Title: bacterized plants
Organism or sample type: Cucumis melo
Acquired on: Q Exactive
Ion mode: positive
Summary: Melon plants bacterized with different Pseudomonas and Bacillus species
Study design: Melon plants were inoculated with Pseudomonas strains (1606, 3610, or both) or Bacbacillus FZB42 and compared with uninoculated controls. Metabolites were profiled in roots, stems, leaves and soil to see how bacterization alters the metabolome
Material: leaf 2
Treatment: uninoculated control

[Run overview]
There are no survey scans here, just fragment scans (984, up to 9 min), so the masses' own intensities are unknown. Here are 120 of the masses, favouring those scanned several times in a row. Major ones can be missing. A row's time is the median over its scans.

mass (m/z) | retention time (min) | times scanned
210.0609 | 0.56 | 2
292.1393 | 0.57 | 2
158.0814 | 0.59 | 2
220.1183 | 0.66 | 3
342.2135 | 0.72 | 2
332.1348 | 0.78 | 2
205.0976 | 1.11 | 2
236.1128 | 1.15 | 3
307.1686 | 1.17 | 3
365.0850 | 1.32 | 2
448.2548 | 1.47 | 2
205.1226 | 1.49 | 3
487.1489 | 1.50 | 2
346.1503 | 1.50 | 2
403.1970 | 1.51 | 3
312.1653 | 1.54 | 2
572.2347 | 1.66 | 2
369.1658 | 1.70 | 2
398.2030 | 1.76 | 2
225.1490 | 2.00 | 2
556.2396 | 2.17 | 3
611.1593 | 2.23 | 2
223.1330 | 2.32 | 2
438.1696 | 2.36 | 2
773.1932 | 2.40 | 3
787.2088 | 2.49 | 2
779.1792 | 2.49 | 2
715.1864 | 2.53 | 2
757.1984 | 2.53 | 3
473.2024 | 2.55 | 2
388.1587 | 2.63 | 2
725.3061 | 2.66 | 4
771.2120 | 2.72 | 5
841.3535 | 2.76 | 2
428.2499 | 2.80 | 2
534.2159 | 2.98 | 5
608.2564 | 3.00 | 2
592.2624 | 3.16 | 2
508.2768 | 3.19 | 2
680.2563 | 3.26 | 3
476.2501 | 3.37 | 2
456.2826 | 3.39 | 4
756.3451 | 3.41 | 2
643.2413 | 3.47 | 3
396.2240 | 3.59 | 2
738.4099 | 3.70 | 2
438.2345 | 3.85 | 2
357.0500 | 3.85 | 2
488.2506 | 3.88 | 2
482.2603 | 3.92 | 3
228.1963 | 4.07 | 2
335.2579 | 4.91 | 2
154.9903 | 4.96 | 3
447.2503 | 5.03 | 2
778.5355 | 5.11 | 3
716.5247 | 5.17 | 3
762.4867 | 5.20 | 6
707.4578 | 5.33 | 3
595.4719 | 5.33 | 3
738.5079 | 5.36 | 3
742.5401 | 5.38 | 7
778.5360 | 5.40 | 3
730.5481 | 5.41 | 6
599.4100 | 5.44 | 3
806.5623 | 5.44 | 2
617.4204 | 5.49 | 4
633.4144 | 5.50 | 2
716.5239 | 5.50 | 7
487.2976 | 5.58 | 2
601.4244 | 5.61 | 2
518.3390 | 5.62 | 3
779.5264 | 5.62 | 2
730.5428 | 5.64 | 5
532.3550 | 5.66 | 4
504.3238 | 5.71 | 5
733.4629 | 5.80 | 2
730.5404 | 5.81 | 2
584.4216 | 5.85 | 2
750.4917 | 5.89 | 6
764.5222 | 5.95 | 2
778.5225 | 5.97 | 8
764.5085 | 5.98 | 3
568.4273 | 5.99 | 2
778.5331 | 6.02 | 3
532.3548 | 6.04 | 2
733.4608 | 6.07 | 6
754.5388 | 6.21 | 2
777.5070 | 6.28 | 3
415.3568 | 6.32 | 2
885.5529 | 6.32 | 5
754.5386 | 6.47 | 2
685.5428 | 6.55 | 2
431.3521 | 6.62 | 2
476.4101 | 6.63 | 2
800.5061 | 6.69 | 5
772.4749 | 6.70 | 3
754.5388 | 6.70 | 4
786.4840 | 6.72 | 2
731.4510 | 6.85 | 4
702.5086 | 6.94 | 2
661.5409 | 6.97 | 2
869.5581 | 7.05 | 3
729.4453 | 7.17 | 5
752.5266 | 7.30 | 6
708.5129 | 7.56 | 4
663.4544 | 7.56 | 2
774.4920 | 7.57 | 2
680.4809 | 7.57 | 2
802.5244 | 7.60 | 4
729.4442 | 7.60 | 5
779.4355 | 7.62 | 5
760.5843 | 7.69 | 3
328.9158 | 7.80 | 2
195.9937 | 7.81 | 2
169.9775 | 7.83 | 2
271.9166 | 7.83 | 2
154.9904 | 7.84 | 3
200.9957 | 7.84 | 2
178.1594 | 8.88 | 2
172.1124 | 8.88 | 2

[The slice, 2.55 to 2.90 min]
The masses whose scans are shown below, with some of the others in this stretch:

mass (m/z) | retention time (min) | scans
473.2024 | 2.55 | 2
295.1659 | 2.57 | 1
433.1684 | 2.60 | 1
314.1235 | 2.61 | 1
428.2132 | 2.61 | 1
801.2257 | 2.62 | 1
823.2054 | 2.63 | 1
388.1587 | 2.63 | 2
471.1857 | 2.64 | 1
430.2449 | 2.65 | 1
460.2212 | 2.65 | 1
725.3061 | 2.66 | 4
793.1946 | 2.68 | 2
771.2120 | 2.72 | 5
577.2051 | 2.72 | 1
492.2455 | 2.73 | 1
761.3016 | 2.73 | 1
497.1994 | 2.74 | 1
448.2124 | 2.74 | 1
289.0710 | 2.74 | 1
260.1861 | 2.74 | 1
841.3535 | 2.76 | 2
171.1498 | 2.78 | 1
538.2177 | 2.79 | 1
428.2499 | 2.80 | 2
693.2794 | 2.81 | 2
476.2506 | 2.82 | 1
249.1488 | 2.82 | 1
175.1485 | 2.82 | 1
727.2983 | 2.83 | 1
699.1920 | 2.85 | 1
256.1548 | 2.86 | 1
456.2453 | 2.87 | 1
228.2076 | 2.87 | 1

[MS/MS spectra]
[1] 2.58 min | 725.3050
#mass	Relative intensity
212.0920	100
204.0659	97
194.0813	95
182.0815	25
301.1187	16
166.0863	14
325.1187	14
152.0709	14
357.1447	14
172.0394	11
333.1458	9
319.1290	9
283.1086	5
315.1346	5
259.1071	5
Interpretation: Low-mass fragments fit 152.0709 C8H10NO2+. Ranked ion formulas (unconfirmed): C39H46N2NaO10+, score 0.10.

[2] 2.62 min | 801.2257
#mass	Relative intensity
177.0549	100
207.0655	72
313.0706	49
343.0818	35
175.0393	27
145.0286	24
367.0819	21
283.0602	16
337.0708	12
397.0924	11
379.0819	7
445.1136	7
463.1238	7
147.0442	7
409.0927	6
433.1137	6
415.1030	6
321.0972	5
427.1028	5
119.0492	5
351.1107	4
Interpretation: [M+H]+ of C38H40O19; a weak lead is 6'''-O-Sinapoylsaponarin, COc1cc(C=CC(=O)OCC2OC(Oc3cc4oc(-c5ccc(O)cc5)cc(=O)c4c(O)c3C3OC(CO)C(O)C(O)C3O)C(O)C(O)C2O)cc(OC)c1O or something close to it.
Assigned peaks:
  119.0492 C8H7O+
  145.0286 C9H5O2+
  147.0442 C9H7O2+
  175.0393 C10H7O3+
  177.0549 C10H9O3+
  207.0655 C11H11O4+
  283.0602 C16H11O5+
  313.0706 C17H13O6+
  321.0972 C16H17O7+
  337.0708 C19H13O6+
  343.0818 C18H15O7+
  367.0819 C20H15O7+
  379.0819 C21H15O7+
  397.0924 C21H17O8+
  409.0927 C22H17O8+
  415.1030 C21H19O9+
  427.1028 C22H19O9+
  433.1137 C21H21O10+
  445.1136 C22H21O10+
  463.1238 C22H23O11+
Ranked candidates for C38H40O19 [M+H]+:
  0.15 6'''-O-Sinapoylsaponarin, COc1cc(C=CC(=O)OCC2OC(Oc3cc4oc(-c5ccc(O)cc5)cc(=O)c4c(O)c3C3OC(CO)C(O)C(O)C3O)C(O)C(O)C2O)cc(OC)c1O
  0.09 2''-O-(6-sinapoylglucosyl)isovitexin, COc1cc(C=CC(=O)OCC2OC(OC3C(c4c(O)cc5oc(-c6ccc(O)cc6)cc(=O)c5c4O)OC(CO)C(O)C3O)C(O)C(O)C2O)cc(OC)c1O
  0.76 other

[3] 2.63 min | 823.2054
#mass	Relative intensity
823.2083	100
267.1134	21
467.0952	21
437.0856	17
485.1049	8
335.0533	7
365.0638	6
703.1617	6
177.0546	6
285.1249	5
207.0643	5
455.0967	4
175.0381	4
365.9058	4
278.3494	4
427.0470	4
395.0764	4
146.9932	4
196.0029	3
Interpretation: Elutes with scan 2, and the two masses fit one molecule, C38H40O19, as [M+H]+ there and [M+Na]+ here. So this ion is probably C38H40NaO19+.
Assigned peaks:
  146.9932 C4H3O6+
  177.0546 C10H9O3+
  285.1249 C19H18NaO+
  335.0533 C17H12NaO6+
  365.0638 C18H14NaO7+
  395.0764 C21H15O8+
  427.0470 C15H16NaO13+
  467.0952 C22H20NaO10+
  485.1049 C22H22NaO11+
  703.1617 C34H32NaO15+
  823.2083 C38H40NaO19+ precursor

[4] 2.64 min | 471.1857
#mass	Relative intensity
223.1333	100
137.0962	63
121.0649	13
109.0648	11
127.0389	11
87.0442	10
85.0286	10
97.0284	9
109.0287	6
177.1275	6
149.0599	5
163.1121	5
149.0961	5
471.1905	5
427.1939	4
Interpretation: Tentative composition C22H31O11+.
Assigned peaks:
  85.0286 C4H5O2+
  87.0442 C4H7O2+
  97.0284 C5H5O2+
  109.0287 C6H5O2+
  109.0648 C7H9O+
  121.0649 C8H9O+
  127.0389 C6H7O3+
  137.0962 C9H13O+
  149.0599 C9H9O2+
  149.0961 C10H13O+
  163.1121 C11H15O+
  177.1275 C12H17O+
  223.1333 C13H19O3+
  471.1905 C22H31O11+ precursor

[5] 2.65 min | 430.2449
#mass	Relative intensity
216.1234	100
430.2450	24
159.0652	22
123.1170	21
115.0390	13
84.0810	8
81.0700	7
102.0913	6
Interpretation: Likely COC(=O)CCC(=O)OCCN1C(C)(C)CC(OC(=O)CCC(=O)OC)CC1(C)C (C21H35NO8, [M+H]+).
Assigned peaks:
  81.0700 C6H9+
  84.0810 C5H10N+ tetrahydropyridinium (piperidine type)
  102.0913 C5H12NO+
  115.0390 C5H7O3+ (piece *C(=O)CCC(=O)OC)
  123.1170 C9H15+
  159.0652 C7H11O4+ (piece *CCOC(=O)CCC(=O)OC)
  216.1234 C10H18NO4+
  430.2450 C21H36NO8+ precursor
Ranked candidates for C21H35NO8 [M+H]+:
  0.78 COC(=O)CCC(=O)OCCN1C(C)(C)CC(OC(=O)CCC(=O)OC)CC1(C)C
  0.22 other

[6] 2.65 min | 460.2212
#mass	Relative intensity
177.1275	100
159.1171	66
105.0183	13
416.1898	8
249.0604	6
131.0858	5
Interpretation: Low-mass fragments fit 159.1171 C12H15+, 131.0858 C10H11+, 105.0183 C3H5O4+. Ranked ion formulas (unconfirmed): C18H38NO10S+, score 0.17.

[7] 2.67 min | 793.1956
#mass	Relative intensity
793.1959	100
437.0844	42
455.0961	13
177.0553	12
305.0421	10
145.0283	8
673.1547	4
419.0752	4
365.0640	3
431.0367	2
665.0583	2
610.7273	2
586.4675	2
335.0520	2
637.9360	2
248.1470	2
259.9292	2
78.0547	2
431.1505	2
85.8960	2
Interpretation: Ion C37H38NaO18+, likely [M+Na]+ of C37H38O18; structure open.
Assigned peaks:
  145.0283 C9H5O2+
  177.0553 C10H9O3+
  305.0421 C16H10NaO5+
  335.0520 C17H12NaO6+
  365.0640 C18H14NaO7+
  431.0367 C21H12NaO9+
  431.1505 C26H23O6+
  437.0844 C21H18NaO9+
  793.1959 C37H38NaO18+ precursor
Ranked candidates for C37H38O18 [M+Na]+:
  0.27 2''-O-(6-feruloylglucosyl)isovitexin, COc1cc(C=CC(=O)OCC2OC(OC3C(c4c(O)cc5oc(-c6ccc(O)cc6)cc(=O)c5c4O)OC(CO)C(O)C3O)C(O)C(O)C2O)ccc1O
  0.12 6'''-Feruloylsaponarin, COc1cc(C=CC(=O)OCC2OC(Oc3cc4oc(-c5ccc(O)cc5)cc(=O)c4c(O)c3C3OC(CO)C(O)C(O)C3O)C(O)C(O)C2O)ccc1O
  0.61 other

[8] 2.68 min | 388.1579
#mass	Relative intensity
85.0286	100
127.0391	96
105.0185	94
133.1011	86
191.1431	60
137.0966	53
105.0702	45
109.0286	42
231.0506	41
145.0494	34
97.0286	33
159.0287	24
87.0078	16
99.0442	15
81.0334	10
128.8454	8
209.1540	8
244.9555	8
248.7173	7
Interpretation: Low-mass fragments fit 137.0966 C9H13O+, 133.1011 C10H13+, 127.0391 C6H7O3+, 109.0286 C6H5O2+, 105.0702 C8H9+, 105.0185 C3H5O4+, 99.0442 C5H7O2+, 97.0286 C5H5O2+, 87.0078 C3H3O3+, 85.0286 C4H5O2+, 81.0334 C5H5O+. Ranked ion formulas (unconfirmed): C15H27NNaO9+, score 0.39.

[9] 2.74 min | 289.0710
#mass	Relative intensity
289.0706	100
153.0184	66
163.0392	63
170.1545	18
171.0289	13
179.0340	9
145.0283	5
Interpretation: Ion formula C15H13O6+; adduct and structure open. Likely class: Linear 1,3-diarylpropanoids.
Assigned peaks:
  145.0283 C9H5O2+
  153.0184 C7H5O4+
  163.0392 C9H7O3+
  171.0289 C7H7O5+
  179.0340 C9H7O4+
  289.0706 C15H13O6+ precursor

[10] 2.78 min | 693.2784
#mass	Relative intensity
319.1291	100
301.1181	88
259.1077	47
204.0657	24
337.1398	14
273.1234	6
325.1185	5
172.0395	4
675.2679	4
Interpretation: Ion C35H41N4O11+, likely [M+H]+ of C35H40N4O11; structure open.
Assigned peaks:
  172.0395 C10H6NO2+
  204.0657 C11H10NO3+
  259.1077 C14H15N2O3+
  273.1234 C15H17N2O3+
  301.1181 C16H17N2O4+
  319.1291 C16H19N2O5+
  325.1185 C18H17N2O4+
  337.1398 C16H21N2O6+
  675.2679 C35H39N4O10+ (loss of H2O)

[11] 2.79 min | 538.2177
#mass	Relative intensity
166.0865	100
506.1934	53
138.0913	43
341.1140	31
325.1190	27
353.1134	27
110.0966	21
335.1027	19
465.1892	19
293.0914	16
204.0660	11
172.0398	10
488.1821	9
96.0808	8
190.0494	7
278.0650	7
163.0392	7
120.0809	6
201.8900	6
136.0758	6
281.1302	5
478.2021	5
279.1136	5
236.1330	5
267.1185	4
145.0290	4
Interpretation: Ion C28H32N3O8+, likely [M+H]+ of C28H31N3O8; structure open.
Assigned peaks:
  96.0808 C6H10N+
  110.0966 C7H12N+
  120.0809 C8H10N+
  136.0758 C8H10NO+
  138.0913 C8H12NO+
  145.0290 C9H5O2+
  163.0392 C9H7O3+
  166.0865 C9H12NO2+
  172.0398 C10H6NO2+
  190.0494 C10H8NO3+
  204.0660 C11H10NO3+
  267.1185 C9H19N2O7+
  278.0650 C13H12NO6+
  279.1136 C17H15N2O2+
  293.0914 C17H13N2O3+
  325.1190 C18H17N2O4+
  335.1027 C19H15N2O4+
  341.1140 C18H17N2O5+
  353.1134 C19H17N2O5+
  465.1892 C25H27N3O6+•
  488.1821 C27H26N3O6+
  506.1934 C27H28N3O7+ (loss of CH4O)

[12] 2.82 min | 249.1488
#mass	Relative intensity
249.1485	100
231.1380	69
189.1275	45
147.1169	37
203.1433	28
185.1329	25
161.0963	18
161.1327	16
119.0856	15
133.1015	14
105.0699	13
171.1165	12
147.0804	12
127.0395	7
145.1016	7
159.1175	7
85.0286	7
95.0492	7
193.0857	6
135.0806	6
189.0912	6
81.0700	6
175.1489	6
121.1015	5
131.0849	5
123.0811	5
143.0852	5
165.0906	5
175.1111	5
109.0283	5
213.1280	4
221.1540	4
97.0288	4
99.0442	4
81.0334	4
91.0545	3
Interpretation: Ion formula C15H21O3+; adduct and structure open.
Assigned peaks:
  81.0334 C5H5O+
  81.0700 C6H9+
  85.0286 C4H5O2+
  91.0545 C7H7+
  95.0492 C6H7O+
  97.0288 C5H5O2+
  99.0442 C5H7O2+
  105.0699 C8H9+
  109.0283 C6H5O2+
  119.0856 C9H11+
  121.1015 C9H13+
  123.0811 C8H11O+
  127.0395 C6H7O3+
  131.0849 C10H11+
  133.1015 C10H13+
  135.0806 C9H11O+
  143.0852 C11H11+
  145.1016 C11H13+
  147.0804 C10H11O+
  147.1169 C11H15+
  159.1175 C12H15+ (loss of C3H6O3)
  161.0963 C11H13O+ (loss of C4H8O2)
  161.1327 C12H17+ (loss of C3H4O3)
  165.0906 C10H13O2+ (loss of C5H8O)
  171.1165 C13H15+ (loss of C2H6O3)
  175.1111 C12H15O+ (loss of C3H6O2)
  175.1489 C13H19+ (loss of C2H2O3)
  185.1329 C14H17+ (loss of CH2O2 + H2O)
  189.0912 C12H13O2+ (loss of C3H8O)
  189.1275 C13H17O+ (loss of C2H4O2)
  193.0857 C11H13O3+ (loss of C4H8)
  203.1433 C14H19O+ (loss of CH2O2)
  213.1280 C15H17O+ (loss of 2 H2O)
  221.1540 C14H21O2+ (loss of CO)
  231.1380 C15H19O2+ (loss of H2O)
  249.1485 C15H21O3+ precursor

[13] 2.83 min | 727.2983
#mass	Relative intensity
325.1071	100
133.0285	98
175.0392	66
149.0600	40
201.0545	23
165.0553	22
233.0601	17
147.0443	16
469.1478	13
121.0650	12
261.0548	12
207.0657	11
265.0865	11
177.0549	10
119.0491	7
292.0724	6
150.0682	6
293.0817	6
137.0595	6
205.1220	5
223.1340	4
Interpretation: Low-mass fragments fit 121.0650 C8H9O+. Ranked ion formulas (unconfirmed): C38H47O14+, score 0.27; C39H43N4O10+, score 0.17.

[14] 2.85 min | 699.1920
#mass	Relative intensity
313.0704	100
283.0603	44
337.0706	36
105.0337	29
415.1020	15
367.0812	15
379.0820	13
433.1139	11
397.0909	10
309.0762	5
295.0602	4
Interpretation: Ion C34H35O16+, likely [M+H]+ of C34H34O16; structure open. Likely class: Flavonoids.
Assigned peaks:
  105.0337 C7H5O+
  283.0603 C16H11O5+
  295.0602 C17H11O5+
  309.0762 C18H13O5+
  313.0704 C17H13O6+
  337.0706 C19H13O6+
  367.0812 C20H15O7+
  379.0820 C21H15O7+
  397.0909 C21H17O8+
  415.1020 C21H19O9+
  433.1139 C21H21O10+
Ranked candidates for C34H34O16 [M+H]+:
  0.12 O=C(OCC1OC(OC2C(c3c(O)cc4oc(-c5ccc(O)cc5)cc(=O)c4c3O)OC(CO)C(O)C2O)C(O)C(O)C1O)c1ccccc1 (in silico)
  0.05 O=C(OCC1OC(Oc2cc3oc(-c4ccc(O)cc4)cc(=O)c3c(O)c2C2OC(CO)C(O)C(O)C2O)C(O)C(O)C1O)c1ccccc1 (in silico)
  0.83 other

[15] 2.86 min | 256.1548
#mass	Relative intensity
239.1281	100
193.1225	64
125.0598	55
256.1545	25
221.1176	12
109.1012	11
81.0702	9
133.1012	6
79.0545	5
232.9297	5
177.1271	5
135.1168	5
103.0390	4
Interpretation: Ion formula C13H22NO4+; adduct and structure open.
Assigned peaks:
  79.0545 C6H7+
  81.0702 C6H9+
  103.0390 C4H7O3+
  109.1012 C8H13+
  125.0598 C7H9O2+
  133.1012 C10H13+
  135.1168 C10H15+
  177.1271 C12H17O+ (loss of CH5NO3)
  193.1225 C12H17O2+ (loss of CH5NO2)
  221.1176 C13H17O3+ (loss of H2O + NH3)
  239.1281 C13H19O4+ (loss of NH3)
  256.1545 C13H22NO4+ precursor

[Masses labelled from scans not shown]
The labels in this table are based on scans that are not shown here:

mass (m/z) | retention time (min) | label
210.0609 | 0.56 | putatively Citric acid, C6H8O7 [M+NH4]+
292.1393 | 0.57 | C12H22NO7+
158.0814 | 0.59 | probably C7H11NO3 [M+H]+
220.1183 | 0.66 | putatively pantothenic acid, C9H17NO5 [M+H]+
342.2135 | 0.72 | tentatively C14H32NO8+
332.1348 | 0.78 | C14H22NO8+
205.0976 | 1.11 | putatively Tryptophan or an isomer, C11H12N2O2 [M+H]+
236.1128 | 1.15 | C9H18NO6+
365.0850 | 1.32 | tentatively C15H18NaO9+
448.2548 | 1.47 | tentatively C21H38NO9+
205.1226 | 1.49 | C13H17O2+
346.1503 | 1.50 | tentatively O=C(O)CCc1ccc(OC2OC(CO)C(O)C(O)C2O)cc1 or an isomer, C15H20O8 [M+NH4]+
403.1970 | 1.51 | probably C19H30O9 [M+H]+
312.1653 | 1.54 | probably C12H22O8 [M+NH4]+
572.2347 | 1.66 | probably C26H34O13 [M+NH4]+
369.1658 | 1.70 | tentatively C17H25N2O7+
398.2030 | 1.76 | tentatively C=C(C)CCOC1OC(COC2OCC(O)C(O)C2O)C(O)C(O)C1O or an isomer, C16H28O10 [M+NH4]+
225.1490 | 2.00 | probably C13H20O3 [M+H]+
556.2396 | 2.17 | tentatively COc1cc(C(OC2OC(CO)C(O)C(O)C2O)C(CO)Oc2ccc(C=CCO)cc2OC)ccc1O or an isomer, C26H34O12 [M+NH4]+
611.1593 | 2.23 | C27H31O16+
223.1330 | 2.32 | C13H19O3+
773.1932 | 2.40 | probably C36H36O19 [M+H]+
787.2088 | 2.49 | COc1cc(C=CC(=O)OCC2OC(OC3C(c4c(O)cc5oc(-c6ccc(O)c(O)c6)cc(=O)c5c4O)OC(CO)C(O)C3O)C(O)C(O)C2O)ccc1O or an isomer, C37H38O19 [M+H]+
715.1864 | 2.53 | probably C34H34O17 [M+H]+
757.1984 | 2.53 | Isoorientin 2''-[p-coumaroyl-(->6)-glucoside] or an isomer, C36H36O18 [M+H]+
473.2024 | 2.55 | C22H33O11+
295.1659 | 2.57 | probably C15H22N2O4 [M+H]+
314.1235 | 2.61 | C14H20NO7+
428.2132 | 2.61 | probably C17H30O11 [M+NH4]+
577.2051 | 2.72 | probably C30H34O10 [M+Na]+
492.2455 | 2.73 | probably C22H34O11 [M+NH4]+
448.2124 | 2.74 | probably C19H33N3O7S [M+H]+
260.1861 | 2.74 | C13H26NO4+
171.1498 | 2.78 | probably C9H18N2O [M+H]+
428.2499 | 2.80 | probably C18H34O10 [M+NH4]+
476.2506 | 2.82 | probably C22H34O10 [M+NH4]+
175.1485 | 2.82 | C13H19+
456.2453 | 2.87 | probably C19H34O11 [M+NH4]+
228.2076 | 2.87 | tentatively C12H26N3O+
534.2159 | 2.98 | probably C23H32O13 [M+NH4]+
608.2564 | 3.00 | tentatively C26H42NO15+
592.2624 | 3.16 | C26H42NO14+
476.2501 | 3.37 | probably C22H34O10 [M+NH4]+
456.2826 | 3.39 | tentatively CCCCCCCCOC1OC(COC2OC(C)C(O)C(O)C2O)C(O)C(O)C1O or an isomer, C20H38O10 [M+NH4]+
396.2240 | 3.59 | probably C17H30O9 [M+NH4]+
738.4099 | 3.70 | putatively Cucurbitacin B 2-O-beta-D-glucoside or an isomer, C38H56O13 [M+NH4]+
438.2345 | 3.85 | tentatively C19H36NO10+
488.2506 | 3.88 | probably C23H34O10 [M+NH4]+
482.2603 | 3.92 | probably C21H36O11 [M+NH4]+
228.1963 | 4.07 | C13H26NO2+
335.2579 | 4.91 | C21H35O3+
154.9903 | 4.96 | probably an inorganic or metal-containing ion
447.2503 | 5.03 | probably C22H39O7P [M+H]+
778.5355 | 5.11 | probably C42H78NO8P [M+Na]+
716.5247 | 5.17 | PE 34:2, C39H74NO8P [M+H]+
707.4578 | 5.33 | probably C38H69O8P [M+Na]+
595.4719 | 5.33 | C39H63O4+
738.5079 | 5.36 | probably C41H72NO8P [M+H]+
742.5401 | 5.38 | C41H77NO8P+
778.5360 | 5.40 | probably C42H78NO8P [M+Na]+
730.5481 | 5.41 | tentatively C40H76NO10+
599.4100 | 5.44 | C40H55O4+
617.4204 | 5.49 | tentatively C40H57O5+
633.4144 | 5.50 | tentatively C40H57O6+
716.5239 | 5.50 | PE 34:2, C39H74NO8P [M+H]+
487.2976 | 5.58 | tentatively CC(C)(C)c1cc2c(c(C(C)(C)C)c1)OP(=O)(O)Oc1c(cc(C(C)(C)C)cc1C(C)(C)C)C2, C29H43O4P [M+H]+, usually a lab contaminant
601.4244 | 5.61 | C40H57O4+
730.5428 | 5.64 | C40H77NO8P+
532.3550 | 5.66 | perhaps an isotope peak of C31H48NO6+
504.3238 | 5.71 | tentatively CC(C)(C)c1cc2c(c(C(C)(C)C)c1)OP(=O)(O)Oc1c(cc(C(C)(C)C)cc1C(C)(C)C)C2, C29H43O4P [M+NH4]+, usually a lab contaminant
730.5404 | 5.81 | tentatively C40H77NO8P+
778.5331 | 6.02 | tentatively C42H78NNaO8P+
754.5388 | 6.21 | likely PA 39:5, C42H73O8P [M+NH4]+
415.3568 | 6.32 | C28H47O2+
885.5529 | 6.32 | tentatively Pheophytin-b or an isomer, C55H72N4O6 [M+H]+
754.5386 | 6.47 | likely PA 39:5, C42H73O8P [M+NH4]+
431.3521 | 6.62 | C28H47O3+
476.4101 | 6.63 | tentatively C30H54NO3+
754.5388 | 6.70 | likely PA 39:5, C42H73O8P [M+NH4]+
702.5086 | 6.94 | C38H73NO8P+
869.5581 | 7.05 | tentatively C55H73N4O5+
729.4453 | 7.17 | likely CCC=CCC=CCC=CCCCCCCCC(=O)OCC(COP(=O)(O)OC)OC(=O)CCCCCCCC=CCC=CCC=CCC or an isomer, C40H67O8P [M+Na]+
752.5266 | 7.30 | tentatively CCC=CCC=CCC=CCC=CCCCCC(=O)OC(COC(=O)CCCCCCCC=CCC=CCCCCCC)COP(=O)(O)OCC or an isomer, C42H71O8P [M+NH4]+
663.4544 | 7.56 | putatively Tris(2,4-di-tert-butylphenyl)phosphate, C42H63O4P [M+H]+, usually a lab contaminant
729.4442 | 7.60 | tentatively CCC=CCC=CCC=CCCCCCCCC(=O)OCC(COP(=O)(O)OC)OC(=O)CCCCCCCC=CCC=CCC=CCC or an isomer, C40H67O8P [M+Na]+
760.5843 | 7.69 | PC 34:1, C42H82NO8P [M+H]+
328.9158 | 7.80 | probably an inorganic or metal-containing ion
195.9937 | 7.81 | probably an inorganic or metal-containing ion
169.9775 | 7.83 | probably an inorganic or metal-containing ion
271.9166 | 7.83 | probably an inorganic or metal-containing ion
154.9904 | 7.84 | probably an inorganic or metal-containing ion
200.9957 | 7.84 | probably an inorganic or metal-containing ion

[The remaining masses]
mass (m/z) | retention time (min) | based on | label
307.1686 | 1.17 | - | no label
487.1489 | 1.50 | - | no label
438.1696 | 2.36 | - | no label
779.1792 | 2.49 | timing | probably [M+Na]+ of the molecule that gives 757.1984 (C36H36O18)
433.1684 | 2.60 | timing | probably [M+Na]+ of the molecule that gives 428.2132 (C17H30O11)
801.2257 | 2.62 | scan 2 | tentatively 6'''-O-Sinapoylsaponarin or an isomer, C38H40O19 [M+H]+
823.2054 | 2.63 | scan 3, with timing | probably [M+Na]+ of the molecule that gives 801.2257 (tentatively 6'''-O-Sinapoylsaponarin or an isomer)
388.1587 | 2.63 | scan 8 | no label
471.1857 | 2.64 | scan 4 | tentatively C22H31O11+
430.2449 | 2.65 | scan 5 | likely COC(=O)CCC(=O)OCCN1C(C)(C)CC(OC(=O)CCC(=O)OC)CC1(C)C, C21H35NO8 [M+H]+, usually a lab contaminant
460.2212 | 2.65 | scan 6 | no label
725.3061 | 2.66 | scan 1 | no label
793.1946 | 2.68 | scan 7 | probably C37H38O18 [M+Na]+
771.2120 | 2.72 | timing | probably [M+H]+ of the molecule that gives 793.1946 (C37H38O18)
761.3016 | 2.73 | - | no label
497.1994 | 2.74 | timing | probably [M+Na]+ of the molecule that gives 492.2455 (C22H34O11)
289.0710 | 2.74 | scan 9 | C15H13O6+
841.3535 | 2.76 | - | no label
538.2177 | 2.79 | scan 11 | probably C28H31N3O8 [M+H]+
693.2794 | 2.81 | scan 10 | probably C35H40N4O11 [M+H]+
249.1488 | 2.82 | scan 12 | C15H21O3+
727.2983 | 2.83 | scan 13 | no label
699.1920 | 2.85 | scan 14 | probably C34H34O16 [M+H]+
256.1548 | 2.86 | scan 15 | C13H22NO4+
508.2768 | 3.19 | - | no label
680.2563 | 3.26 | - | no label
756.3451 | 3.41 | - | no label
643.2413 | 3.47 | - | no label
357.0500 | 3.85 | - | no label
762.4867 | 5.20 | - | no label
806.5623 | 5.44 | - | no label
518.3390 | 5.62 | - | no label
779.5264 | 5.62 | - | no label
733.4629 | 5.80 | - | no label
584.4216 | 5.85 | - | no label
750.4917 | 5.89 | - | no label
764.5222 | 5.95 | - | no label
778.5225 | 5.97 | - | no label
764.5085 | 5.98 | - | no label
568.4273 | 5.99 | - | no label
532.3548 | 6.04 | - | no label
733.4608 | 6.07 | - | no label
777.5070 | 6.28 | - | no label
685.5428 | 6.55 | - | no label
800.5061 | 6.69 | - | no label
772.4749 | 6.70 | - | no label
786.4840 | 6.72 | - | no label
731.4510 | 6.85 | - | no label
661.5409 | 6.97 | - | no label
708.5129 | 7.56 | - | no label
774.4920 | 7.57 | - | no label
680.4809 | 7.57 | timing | probably [M+NH4]+ of the molecule that gives 663.4544 (putatively Tris(2,4-di-tert-butylphenyl)phosphate), usually a lab contaminant
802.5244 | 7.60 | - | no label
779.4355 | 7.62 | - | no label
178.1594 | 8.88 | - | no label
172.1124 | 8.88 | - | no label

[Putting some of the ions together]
- At 2.53 min, 2 masses probably come from one molecule, Isoorientin 2''-[p-coumaroyl-(->6)-glucoside] or an isomer (C36H36O18): 757.1984 [M+H]+ and 779.1792 [M+Na]+.
- At 2.61 min, 2 masses probably come from one molecule, C17H30O11: 428.2132 [M+NH4]+ and 433.1684 [M+Na]+.
- At 2.62 min, 2 masses probably come from one molecule, tentatively 6'''-O-Sinapoylsaponarin or an isomer (C38H40O19): 801.2257 [M+H]+ and 823.2054 [M+Na]+.
- At 2.68 min, 2 masses probably come from one molecule, C37H38O18: 793.1946 [M+Na]+ and 771.2120 [M+H]+.
- At 2.73 min, 2 masses probably come from one molecule, C22H34O11: 492.2455 [M+NH4]+ and 497.1994 [M+Na]+.
- At 7.56 min, 2 masses probably come from one molecule, putatively Tris(2,4-di-tert-butylphenyl)phosphate (C42H63O4P), usually a lab contaminant: 663.4544 [M+H]+ and 680.4809 [M+NH4]+.